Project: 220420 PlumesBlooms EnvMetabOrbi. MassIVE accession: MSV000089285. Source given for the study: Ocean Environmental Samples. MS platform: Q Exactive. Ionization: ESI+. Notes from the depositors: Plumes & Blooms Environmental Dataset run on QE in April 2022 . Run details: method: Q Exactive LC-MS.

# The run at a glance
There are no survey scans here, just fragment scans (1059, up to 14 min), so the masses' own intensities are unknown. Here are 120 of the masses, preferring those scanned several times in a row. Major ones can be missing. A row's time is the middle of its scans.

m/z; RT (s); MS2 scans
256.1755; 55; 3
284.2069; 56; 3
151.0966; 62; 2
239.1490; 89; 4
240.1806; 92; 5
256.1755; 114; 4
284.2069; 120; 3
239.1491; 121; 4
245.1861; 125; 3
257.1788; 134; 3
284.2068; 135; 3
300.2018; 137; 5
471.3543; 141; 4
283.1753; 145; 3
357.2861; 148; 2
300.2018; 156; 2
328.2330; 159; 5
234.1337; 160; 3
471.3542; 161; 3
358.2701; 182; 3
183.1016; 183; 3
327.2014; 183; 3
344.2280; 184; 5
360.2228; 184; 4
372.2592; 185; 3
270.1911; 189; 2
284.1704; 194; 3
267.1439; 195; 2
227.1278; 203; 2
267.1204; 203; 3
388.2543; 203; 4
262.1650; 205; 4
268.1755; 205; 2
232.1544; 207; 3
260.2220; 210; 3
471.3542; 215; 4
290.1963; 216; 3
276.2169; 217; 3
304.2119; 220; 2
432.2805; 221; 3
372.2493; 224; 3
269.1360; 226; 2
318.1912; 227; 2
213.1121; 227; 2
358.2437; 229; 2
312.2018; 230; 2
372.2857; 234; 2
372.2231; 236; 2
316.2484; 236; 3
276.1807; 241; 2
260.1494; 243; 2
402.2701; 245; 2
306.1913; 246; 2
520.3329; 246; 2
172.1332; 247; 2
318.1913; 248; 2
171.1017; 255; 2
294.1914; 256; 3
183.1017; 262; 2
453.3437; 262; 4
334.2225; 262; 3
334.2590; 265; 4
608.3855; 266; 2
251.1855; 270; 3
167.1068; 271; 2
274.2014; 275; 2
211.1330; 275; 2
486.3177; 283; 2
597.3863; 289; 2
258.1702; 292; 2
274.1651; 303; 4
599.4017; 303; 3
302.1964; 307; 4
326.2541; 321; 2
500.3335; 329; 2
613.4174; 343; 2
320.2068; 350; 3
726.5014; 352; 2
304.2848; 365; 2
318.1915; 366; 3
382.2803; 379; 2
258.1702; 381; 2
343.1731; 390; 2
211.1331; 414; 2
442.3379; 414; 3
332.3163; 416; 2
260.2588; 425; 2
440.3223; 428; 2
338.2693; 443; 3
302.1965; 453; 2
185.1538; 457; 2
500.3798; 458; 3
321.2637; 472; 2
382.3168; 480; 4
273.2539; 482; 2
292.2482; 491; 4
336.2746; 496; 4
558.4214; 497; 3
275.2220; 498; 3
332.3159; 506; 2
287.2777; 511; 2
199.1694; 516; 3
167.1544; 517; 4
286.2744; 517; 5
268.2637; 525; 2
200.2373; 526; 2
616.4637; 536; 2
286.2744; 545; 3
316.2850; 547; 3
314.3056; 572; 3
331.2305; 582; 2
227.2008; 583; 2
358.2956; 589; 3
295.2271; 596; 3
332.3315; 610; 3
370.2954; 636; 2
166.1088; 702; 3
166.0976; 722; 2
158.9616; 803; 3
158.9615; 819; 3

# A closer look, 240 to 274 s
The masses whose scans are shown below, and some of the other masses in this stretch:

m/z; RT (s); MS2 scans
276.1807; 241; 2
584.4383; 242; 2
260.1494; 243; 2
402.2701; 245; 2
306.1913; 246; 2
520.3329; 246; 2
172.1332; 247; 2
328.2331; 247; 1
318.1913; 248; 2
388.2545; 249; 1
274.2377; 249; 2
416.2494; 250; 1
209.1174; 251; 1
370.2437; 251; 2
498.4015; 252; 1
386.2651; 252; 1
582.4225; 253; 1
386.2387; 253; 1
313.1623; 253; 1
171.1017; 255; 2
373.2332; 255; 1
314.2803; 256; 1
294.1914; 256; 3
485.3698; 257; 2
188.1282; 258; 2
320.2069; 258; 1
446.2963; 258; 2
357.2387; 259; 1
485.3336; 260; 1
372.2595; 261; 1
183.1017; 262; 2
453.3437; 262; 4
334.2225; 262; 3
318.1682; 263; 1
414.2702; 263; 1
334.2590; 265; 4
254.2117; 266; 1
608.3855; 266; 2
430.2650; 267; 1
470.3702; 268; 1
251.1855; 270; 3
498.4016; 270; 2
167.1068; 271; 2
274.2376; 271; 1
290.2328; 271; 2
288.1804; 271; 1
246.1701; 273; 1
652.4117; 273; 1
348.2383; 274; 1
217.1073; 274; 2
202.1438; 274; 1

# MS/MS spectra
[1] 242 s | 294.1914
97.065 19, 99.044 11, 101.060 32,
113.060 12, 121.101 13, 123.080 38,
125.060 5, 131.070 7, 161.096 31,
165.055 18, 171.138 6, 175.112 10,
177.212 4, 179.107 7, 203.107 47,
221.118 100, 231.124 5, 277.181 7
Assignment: Ion formula probably C13H28NO6+. Another ion of the same compound would help confirm this. Much of the strong signal is not assigned to this ion.

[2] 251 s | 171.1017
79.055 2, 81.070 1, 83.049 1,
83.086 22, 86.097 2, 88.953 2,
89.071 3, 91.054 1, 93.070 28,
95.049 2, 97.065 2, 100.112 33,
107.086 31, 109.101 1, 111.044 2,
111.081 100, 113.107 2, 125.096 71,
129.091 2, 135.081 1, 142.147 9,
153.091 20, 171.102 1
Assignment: Ion C9H15O3+, likely [M+H]+ of C9H14O3; structure open. Likely class: Lactones.
Assigned peaks: 83.086 C6H11+; 93.070 C7H9+; 107.086 C8H11+; 111.081 C7H11O+; 125.096 C8H13O+; 153.091 C9H13O2+; 171.102 C9H15O3+ (precursor)

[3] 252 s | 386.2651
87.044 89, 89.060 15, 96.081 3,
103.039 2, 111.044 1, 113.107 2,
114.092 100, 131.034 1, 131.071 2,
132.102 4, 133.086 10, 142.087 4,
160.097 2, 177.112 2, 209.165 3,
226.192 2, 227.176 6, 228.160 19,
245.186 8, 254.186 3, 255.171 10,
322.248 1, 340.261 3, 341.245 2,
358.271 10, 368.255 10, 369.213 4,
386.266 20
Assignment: Ion C19H36N3O5+, likely [M+H]+ of C19H35N3O5; structure open.
Assigned peaks: 87.044 C4H7O2+; 114.092 C6H12NO+; 132.102 C6H14NO2+; 227.176 C12H23N2O2+; 228.160 C12H22NO3+; 245.186 C12H25N2O3+; 255.171 C13H23N2O3+; 358.271 C18H36N3O4+; 368.255 C19H34N3O4+; 386.266 C19H36N3O5+ (precursor)
Possible structures for C19H35N3O5 [M+H]+ (probability): O=CNCCCCCC(=O)NCCCCCC(=O)NCCCCCC(=O)O (in silico): 0.12; something else: 0.88

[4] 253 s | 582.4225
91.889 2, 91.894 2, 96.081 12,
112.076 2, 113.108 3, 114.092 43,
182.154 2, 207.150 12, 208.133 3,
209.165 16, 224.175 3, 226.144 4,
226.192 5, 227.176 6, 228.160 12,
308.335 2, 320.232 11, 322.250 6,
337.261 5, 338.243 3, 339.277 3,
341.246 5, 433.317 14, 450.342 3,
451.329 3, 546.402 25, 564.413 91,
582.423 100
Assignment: Ion formula probably C30H56N5O6+.
Assigned peaks: 96.081 C6H10N+; 114.092 C6H12NO+; 207.150 C12H19N2O+; 209.165 C12H21N2O+; 226.144 C12H20NO3+; 226.192 C12H24N3O+; 227.176 C12H23N2O2+; 228.160 C12H22NO3+; 322.250 C18H32N3O2+; 337.261 C18H33N4O2+; 433.317 C24H41N4O3+; 546.402 C30H52N5O4+; 564.413 C30H54N5O5+; 582.423 C30H56N5O6+ (precursor)

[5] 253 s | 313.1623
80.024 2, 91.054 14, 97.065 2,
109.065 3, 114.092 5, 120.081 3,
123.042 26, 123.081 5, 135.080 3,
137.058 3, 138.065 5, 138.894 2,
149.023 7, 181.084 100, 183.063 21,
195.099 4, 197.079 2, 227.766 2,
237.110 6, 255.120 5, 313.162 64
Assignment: Ion C14H26NaO6+, likely [M+Na]+ of C14H26O6; structure open.
Assigned peaks: 91.054 C7H7+; 123.042 C5H8NaO2+; 123.081 C8H11O+; 181.084 C8H14NaO3+; 183.063 C7H12NaO4+; 195.099 C9H16NaO3+; 237.110 C11H18NaO4+; 255.120 C11H20NaO5+; 313.162 C14H26NaO6+ (precursor)

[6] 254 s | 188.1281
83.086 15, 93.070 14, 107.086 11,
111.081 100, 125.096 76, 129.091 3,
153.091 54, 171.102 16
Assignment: Elutes with scan 2, and together they fit one molecule, C9H14O3, as [M+H]+ there and [M+NH4]+ here. So this ion is probably C9H18NO3+.
Assigned peaks: 83.086 C6H11+; 93.070 C7H9+; 107.086 C8H11+; 111.081 C7H11O+; 125.096 C8H13O+; 153.091 C9H13O2+; 171.102 C9H15O3+

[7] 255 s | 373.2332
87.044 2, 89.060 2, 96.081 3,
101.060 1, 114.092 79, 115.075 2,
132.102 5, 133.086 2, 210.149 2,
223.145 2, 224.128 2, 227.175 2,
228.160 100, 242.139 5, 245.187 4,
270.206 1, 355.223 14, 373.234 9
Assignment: Ion C18H33N2O6+, likely [M+H]+ of C18H32N2O6; structure open.
Assigned peaks: 114.092 C6H12NO+; 132.102 C6H14NO2+; 228.160 C12H22NO3+; 242.139 C12H20NO4+; 355.223 C18H31N2O5+; 373.234 C18H33N2O6+ (precursor)
Possible structures for C18H32N2O6 [M+H]+ (probability): O=C(O)CCCCCNC(=O)CCCCCNC(=O)CCCCC(=O)O (in silico): 0.16; O=C(O)CCCCCNC(=O)CCCCC(=O)NCCCCCC(=O)O: 0.05; something else: 0.79

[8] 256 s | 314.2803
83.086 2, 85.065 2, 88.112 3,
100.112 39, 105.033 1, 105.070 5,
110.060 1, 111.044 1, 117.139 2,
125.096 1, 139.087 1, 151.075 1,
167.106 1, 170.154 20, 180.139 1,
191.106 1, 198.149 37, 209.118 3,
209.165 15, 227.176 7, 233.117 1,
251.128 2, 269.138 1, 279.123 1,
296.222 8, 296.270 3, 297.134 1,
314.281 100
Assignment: Ion C17H36N3O2+, likely [M+H]+ of C17H35N3O2; structure open.
Assigned peaks: 83.086 C6H11+; 85.065 C5H9O+; 88.112 C5H14N+; 100.112 C6H14N+; 105.070 C8H9+; 117.139 C6H17N2+; 170.154 C10H20NO+; 198.149 C11H20NO2+; 227.176 C12H23N2O2+; 296.270 C17H34N3O+; 314.281 C17H36N3O2+ (precursor)
Possible structures for C17H35N3O2 [M+H]+ (probability): CCCCCNC(=O)CCCCC(=O)NCCCCCCN (in silico): 0.20; something else: 0.80

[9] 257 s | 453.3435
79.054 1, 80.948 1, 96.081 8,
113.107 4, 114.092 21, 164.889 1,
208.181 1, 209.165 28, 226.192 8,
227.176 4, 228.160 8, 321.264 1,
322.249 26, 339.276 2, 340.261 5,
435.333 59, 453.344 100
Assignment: Composition C24H45N4O4+; not identified further. Likely class: Lactams.
Assigned peaks: 96.081 C6H10N+; 113.107 C6H13N2+; 114.092 C6H12NO+; 209.165 C12H21N2O+; 226.192 C12H24N3O+; 227.176 C12H23N2O2+; 228.160 C12H22NO3+; 322.249 C18H32N3O2+; 340.261 C18H34N3O3+; 435.333 C24H43N4O3+; 453.344 C24H45N4O4+ (precursor)

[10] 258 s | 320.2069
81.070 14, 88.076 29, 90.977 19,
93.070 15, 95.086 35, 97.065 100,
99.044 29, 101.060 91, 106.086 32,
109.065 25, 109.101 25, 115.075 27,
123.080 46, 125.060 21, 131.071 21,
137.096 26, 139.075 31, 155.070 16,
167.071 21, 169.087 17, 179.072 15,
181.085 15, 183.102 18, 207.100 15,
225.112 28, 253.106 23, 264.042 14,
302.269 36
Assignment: Ion formula probably C15H30NO6+.
Assigned peaks: 81.070 C6H9+; 88.076 C4H10NO+; 93.070 C7H9+; 95.086 C7H11+; 97.065 C6H9O+; 99.044 C5H7O2+; 101.060 C5H9O2+; 106.086 C4H12NO2+; 109.065 C7H9O+; 109.101 C8H13+; 115.075 C6H11O2+; 123.080 C8H11O+; 125.060 C7H9O2+; 131.071 C6H11O3+; 137.096 C9H13O+; 139.075 C8H11O2+; 155.070 C8H11O3+; 167.071 C9H11O3+; 169.087 C9H13O3+; 225.112 C12H17O4+
Possible structures for C15H26O6 [M+NH4]+ (probability): CCCOC1C(C2COC(C)(C)O2)OC2OC(C)(C)OC21: 0.13; something else: 0.87

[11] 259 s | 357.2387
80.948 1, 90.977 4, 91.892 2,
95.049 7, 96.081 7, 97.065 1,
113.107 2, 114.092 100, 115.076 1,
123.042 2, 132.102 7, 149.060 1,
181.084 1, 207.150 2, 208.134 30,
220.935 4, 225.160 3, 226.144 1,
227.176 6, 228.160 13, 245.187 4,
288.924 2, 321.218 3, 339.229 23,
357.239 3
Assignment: Ion C18H33N2O5+, likely [M+H]+ of C18H32N2O5; structure open. Likely class: Fatty Acyls.
Assigned peaks: 95.049 C6H7O+; 96.081 C6H10N+; 114.092 C6H12NO+; 132.102 C6H14NO2+; 208.134 C12H18NO2+; 227.176 C12H23N2O2+; 228.160 C12H22NO3+; 245.187 C12H25N2O3+; 339.229 C18H31N2O4+; 357.239 C18H33N2O5+ (precursor)
Possible structures for C18H32N2O5 [M+H]+ (probability): CC(=O)CCCC(=O)NCCCCCC(=O)NCCCCCC(=O)O (in silico): 0.19; something else: 0.81

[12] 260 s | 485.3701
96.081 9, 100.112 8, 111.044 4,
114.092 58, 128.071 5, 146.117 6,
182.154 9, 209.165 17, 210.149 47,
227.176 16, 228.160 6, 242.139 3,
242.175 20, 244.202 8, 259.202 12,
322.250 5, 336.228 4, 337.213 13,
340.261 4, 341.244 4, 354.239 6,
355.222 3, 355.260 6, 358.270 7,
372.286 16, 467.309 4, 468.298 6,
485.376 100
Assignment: Formula candidates: C25H49N4O5+ 0.70. If right, neutral C25H48N4O5, [M+H]+. If C25H49N4O5+: assigned product ions: 372.286 C19H38N3O4+, 358.270 C18H36N3O4+, 355.260 C19H35N2O4+, 355.222 C18H31N2O5+, 354.239 C18H32N3O4+, 341.244 C18H33N2O4+, 340.261 C18H34N3O3+, 322.250 C18H32N3O2+, 259.202 C13H27N2O3+, 244.202 C12H26N3O2+, 242.175 C13H24NO3+, 242.139 C12H20NO4+, 228.160 C12H22NO3+, 227.176 C12H23N2O2+, 210.149 C12H20NO2+, 209.165 C12H21N2O+, 182.154 C11H20NO+, 146.117 C7H16NO2+, 128.071 C6H10NO2+, 114.092 C6H12NO+, 111.044 C6H7O2+, 100.112 C6H14N+, 96.081 C6H10N+. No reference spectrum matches.

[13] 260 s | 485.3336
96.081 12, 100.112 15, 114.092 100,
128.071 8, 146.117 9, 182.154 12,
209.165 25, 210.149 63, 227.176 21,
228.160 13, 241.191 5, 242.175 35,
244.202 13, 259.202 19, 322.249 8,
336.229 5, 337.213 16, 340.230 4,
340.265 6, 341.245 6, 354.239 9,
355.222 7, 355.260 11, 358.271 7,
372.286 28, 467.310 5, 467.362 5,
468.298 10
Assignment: Ion C24H45N4O6+, likely [M+H]+ of C24H44N4O6; structure open.
Assigned peaks: 96.081 C6H10N+; 100.112 C6H14N+; 114.092 C6H12NO+; 128.071 C6H10NO2+; 146.117 C7H16NO2+; 182.154 C11H20NO+; 209.165 C12H21N2O+; 210.149 C12H20NO2+; 227.176 C12H23N2O2+; 228.160 C12H22NO3+; 241.191 C13H25N2O2+; 242.175 C13H24NO3+; 244.202 C12H26N3O2+; 259.202 C13H27N2O3+; 322.249 C18H32N3O2+; 336.229 C18H30N3O3+; 337.213 C18H29N2O4+; 341.245 C18H33N2O4+; 354.239 C18H32N3O4+; 355.222 C18H31N2O5+; 355.260 C19H35N2O4+; 358.271 C18H36N3O4+; 372.286 C19H38N3O4+

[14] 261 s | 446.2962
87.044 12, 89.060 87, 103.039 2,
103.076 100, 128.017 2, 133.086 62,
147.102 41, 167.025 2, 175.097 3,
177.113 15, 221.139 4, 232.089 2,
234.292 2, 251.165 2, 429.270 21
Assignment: Ion C19H44NO10+, likely [M+NH4]+ of C19H40O10; structure open. Likely class: Organooxygen compounds.
Assigned peaks: 87.044 C4H7O2+; 89.060 C4H9O2+; 103.076 C5H11O2+; 133.086 C6H13O3+; 147.102 C7H15O3+; 177.113 C8H17O4+; 221.139 C10H21O5+; 429.270 C19H41O10+
Possible structures for C19H40O10 [M+NH4]+ (probability): nonaethylene glycol monomethyl ether, COCCOCCOCCOCCOCCOCCOCCOCCOCCO: 0.50; something else: 0.50

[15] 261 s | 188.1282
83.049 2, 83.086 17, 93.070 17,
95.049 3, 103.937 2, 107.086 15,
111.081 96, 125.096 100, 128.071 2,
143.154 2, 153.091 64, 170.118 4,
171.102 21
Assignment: Appears at about the same time as scan 2, and the two masses fit one molecule, C9H14O3, as [M+H]+ there and [M+NH4]+ here. That would make the ion C9H18NO3+.
Assigned peaks: 83.086 C6H11+; 93.070 C7H9+; 107.086 C8H11+; 111.081 C7H11O+; 125.096 C8H13O+; 153.091 C9H13O2+; 170.118 C9H16NO2+; 171.102 C9H15O3+

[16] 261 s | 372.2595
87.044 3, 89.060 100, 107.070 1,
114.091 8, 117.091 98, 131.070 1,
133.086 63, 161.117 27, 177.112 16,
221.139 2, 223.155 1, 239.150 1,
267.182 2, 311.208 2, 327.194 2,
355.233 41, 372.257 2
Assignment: Likely CCOCCOCCOCCOCCOCCOCCOCCO (C16H34O8, [M+NH4]+). Likely class: Organooxygen compounds.
Assigned peaks: 89.060 C4H9O2+; 117.091 C6H13O2+ (piece *CCOCCOCC); 133.086 C6H13O3+; 161.117 C8H17O3+ (piece *CCOCCOCCOCC); 177.112 C8H17O4+; 355.233 C16H35O8+; 372.257 C16H38NO8+ (precursor)
Possible structures for C16H34O8 [M+NH4]+ (probability): CCOCCOCCOCCOCCOCCOCCOCCO: 0.71; something else: 0.29

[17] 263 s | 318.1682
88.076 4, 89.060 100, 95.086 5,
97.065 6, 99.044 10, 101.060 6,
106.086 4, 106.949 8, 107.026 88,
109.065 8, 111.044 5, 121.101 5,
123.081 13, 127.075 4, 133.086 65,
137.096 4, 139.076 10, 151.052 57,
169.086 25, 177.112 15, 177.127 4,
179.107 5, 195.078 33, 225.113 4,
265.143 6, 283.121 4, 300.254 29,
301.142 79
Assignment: [M+NH4]+ of C12H25ClO6; best candidate, uncertain: OCCOCCOCCOCCOCCOCCCl. Likely class: Organooxygen compounds.
Assigned peaks: 89.060 C4H9O2+; 95.086 C7H11+; 97.065 C6H9O+; 99.044 C5H7O2+; 101.060 C5H9O2+; 107.026 C4H8ClO+; 109.065 C7H9O+; 111.044 C6H7O2+; 121.101 C9H13+; 123.081 C8H11O+; 127.075 C7H11O2+; 133.086 C6H13O3+; 139.076 C8H11O2+; 151.052 C6H12ClO2+; 169.086 C9H13O3+; 301.142 C12H26ClO6+
Possible structures for C12H25ClO6 [M+NH4]+ (probability): OCCOCCOCCOCCOCCOCCCl: 0.53; something else: 0.47

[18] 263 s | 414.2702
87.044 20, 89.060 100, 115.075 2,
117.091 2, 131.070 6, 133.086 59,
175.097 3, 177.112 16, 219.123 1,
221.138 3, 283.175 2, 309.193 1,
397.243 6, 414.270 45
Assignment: Composition C18H40NO9+; not identified further. Likely class: Organooxygen compounds.
Assigned peaks: 87.044 C4H7O2+; 89.060 C4H9O2+; 131.070 C6H11O3+; 133.086 C6H13O3+; 177.112 C8H17O4+; 397.243 C18H37O9+; 414.270 C18H40NO9+ (precursor)
Possible structures (probability): C=COCCOCCOCCOCCOCCOCCOCCOCCO as [M+NH4]+: 0.45; NCCOCCOCCOCCOCCOCCOCCOCCOCCO as [M+H]+: 0.21; CCCC(=O)OCCOCCOCCOCCOCCOCCOCCO as [M+NH4]+: 0.04; something else: 0.30

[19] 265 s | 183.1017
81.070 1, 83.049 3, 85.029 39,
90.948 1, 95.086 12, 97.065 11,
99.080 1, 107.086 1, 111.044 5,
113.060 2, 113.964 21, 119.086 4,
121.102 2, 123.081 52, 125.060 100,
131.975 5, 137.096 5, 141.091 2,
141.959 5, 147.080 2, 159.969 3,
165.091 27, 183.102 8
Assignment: Composition C10H15O3+; not identified further.
Assigned peaks: 85.029 C4H5O2+; 95.086 C7H11+; 97.065 C6H9O+; 111.044 C6H7O2+; 123.081 C8H11O+; 125.060 C7H9O2+; 137.096 C9H13O+; 165.091 C10H13O2+; 183.102 C10H15O3+ (precursor)

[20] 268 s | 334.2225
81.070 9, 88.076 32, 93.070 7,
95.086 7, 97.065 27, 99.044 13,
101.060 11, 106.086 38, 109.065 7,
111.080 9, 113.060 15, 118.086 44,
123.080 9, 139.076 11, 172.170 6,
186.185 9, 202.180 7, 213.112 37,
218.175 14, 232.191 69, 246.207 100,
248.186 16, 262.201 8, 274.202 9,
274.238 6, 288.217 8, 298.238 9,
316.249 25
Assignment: Composition C16H32NO6+; not identified further.
Assigned peaks: 81.070 C6H9+; 93.070 C7H9+; 95.086 C7H11+; 97.065 C6H9O+; 99.044 C5H7O2+; 101.060 C5H9O2+; 109.065 C7H9O+; 111.080 C7H11O+; 113.060 C6H9O2+; 123.080 C8H11O+; 139.076 C8H11O2+; 172.170 C10H22NO+; 186.185 C11H24NO+; 202.180 C11H24NO2+; 218.175 C11H24NO3+; 232.191 C12H26NO3+; 246.207 C13H28NO3+; 248.186 C12H26NO4+; 262.201 C13H28NO4+; 274.202 C14H28NO4+; 288.217 C15H30NO4+

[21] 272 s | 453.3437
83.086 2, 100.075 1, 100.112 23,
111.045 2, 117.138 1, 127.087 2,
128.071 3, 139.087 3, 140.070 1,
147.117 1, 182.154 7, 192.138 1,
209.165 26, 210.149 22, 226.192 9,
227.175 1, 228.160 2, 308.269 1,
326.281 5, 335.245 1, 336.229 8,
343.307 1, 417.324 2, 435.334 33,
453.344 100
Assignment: Composition C24H45N4O4+; not identified further. Likely class: Lactams.
Assigned peaks: 83.086 C6H11+; 100.112 C6H14N+; 111.045 C6H7O2+; 127.087 C6H11N2O+; 128.071 C6H10NO2+; 139.087 C7H11N2O+; 182.154 C11H20NO+; 209.165 C12H21N2O+; 210.149 C12H20NO2+; 226.192 C12H24N3O+; 228.160 C12H22NO3+; 326.281 C18H36N3O2+; 336.229 C18H30N3O3+; 417.324 C24H41N4O2+; 435.334 C24H43N4O3+; 453.344 C24H45N4O4+ (precursor)

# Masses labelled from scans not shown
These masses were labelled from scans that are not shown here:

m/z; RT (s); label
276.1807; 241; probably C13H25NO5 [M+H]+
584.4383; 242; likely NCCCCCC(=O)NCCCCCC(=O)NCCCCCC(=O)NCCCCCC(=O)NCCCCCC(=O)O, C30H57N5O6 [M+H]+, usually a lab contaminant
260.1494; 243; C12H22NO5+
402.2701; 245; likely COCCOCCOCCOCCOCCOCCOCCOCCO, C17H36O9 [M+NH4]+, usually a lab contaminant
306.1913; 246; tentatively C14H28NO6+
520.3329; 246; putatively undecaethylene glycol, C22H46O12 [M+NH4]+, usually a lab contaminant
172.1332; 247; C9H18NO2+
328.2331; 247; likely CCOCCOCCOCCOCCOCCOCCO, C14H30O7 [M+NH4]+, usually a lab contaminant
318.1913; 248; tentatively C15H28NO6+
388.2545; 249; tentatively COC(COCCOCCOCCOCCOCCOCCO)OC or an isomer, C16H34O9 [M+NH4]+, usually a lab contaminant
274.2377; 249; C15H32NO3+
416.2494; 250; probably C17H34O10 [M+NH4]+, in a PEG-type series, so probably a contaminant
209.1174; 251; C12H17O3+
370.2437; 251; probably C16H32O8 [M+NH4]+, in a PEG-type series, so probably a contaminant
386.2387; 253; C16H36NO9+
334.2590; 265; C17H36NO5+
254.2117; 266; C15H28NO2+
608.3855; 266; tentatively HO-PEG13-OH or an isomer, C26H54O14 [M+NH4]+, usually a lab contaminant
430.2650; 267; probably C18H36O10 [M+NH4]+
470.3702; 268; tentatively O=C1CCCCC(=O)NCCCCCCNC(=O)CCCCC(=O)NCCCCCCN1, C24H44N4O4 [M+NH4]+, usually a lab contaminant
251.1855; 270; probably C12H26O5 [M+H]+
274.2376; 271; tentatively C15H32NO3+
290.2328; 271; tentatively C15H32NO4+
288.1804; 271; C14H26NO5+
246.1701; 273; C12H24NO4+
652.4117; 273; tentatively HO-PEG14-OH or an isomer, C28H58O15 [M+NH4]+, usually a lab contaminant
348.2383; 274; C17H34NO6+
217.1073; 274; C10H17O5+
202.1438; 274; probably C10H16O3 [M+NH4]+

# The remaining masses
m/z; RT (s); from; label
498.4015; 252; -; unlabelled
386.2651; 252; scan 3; probably C19H35N3O5 [M+H]+
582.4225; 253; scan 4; tentatively C30H56N5O6+
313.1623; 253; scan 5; probably C14H26O6 [M+Na]+
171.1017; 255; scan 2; probably C9H14O3 [M+H]+
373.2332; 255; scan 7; probably C18H32N2O6 [M+H]+
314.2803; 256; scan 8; probably C17H35N3O2 [M+H]+
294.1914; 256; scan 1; tentatively C13H28NO6+ (the spectrum may be mixed)
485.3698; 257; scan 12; unlabelled
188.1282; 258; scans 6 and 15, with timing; probably [M+NH4]+ of the molecule that gives 171.1017 (C9H14O3)
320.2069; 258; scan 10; tentatively C15H30NO6+
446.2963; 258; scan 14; probably C19H40O10 [M+NH4]+, in a PEG-type series, so probably a contaminant
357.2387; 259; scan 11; probably C18H32N2O5 [M+H]+
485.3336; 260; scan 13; probably C24H44N4O6 [M+H]+
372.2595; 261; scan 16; likely CCOCCOCCOCCOCCOCCOCCOCCO, C16H34O8 [M+NH4]+, usually a lab contaminant
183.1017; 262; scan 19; C10H15O3+
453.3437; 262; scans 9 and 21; C24H45N4O4+
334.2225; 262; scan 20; C16H32NO6+
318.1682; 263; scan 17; tentatively OCCOCCOCCOCCOCCOCCCl, C12H25ClO6 [M+NH4]+, usually a lab contaminant
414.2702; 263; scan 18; C18H40NO9+, in a PEG-type series, so probably a contaminant
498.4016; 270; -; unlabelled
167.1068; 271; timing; probably [M+H-H2O]+ of the molecule that gives 202.1438 (C10H16O3)

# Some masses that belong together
- At 255 s, 2 masses probably come from one molecule, C9H14O3: 171.1017 [M+H]+ and 188.1282 [M+NH4]+.
- At 274 s, 2 masses probably come from one molecule, C10H16O3: 202.1438 [M+NH4]+ and 167.1068 [M+H-H2O]+.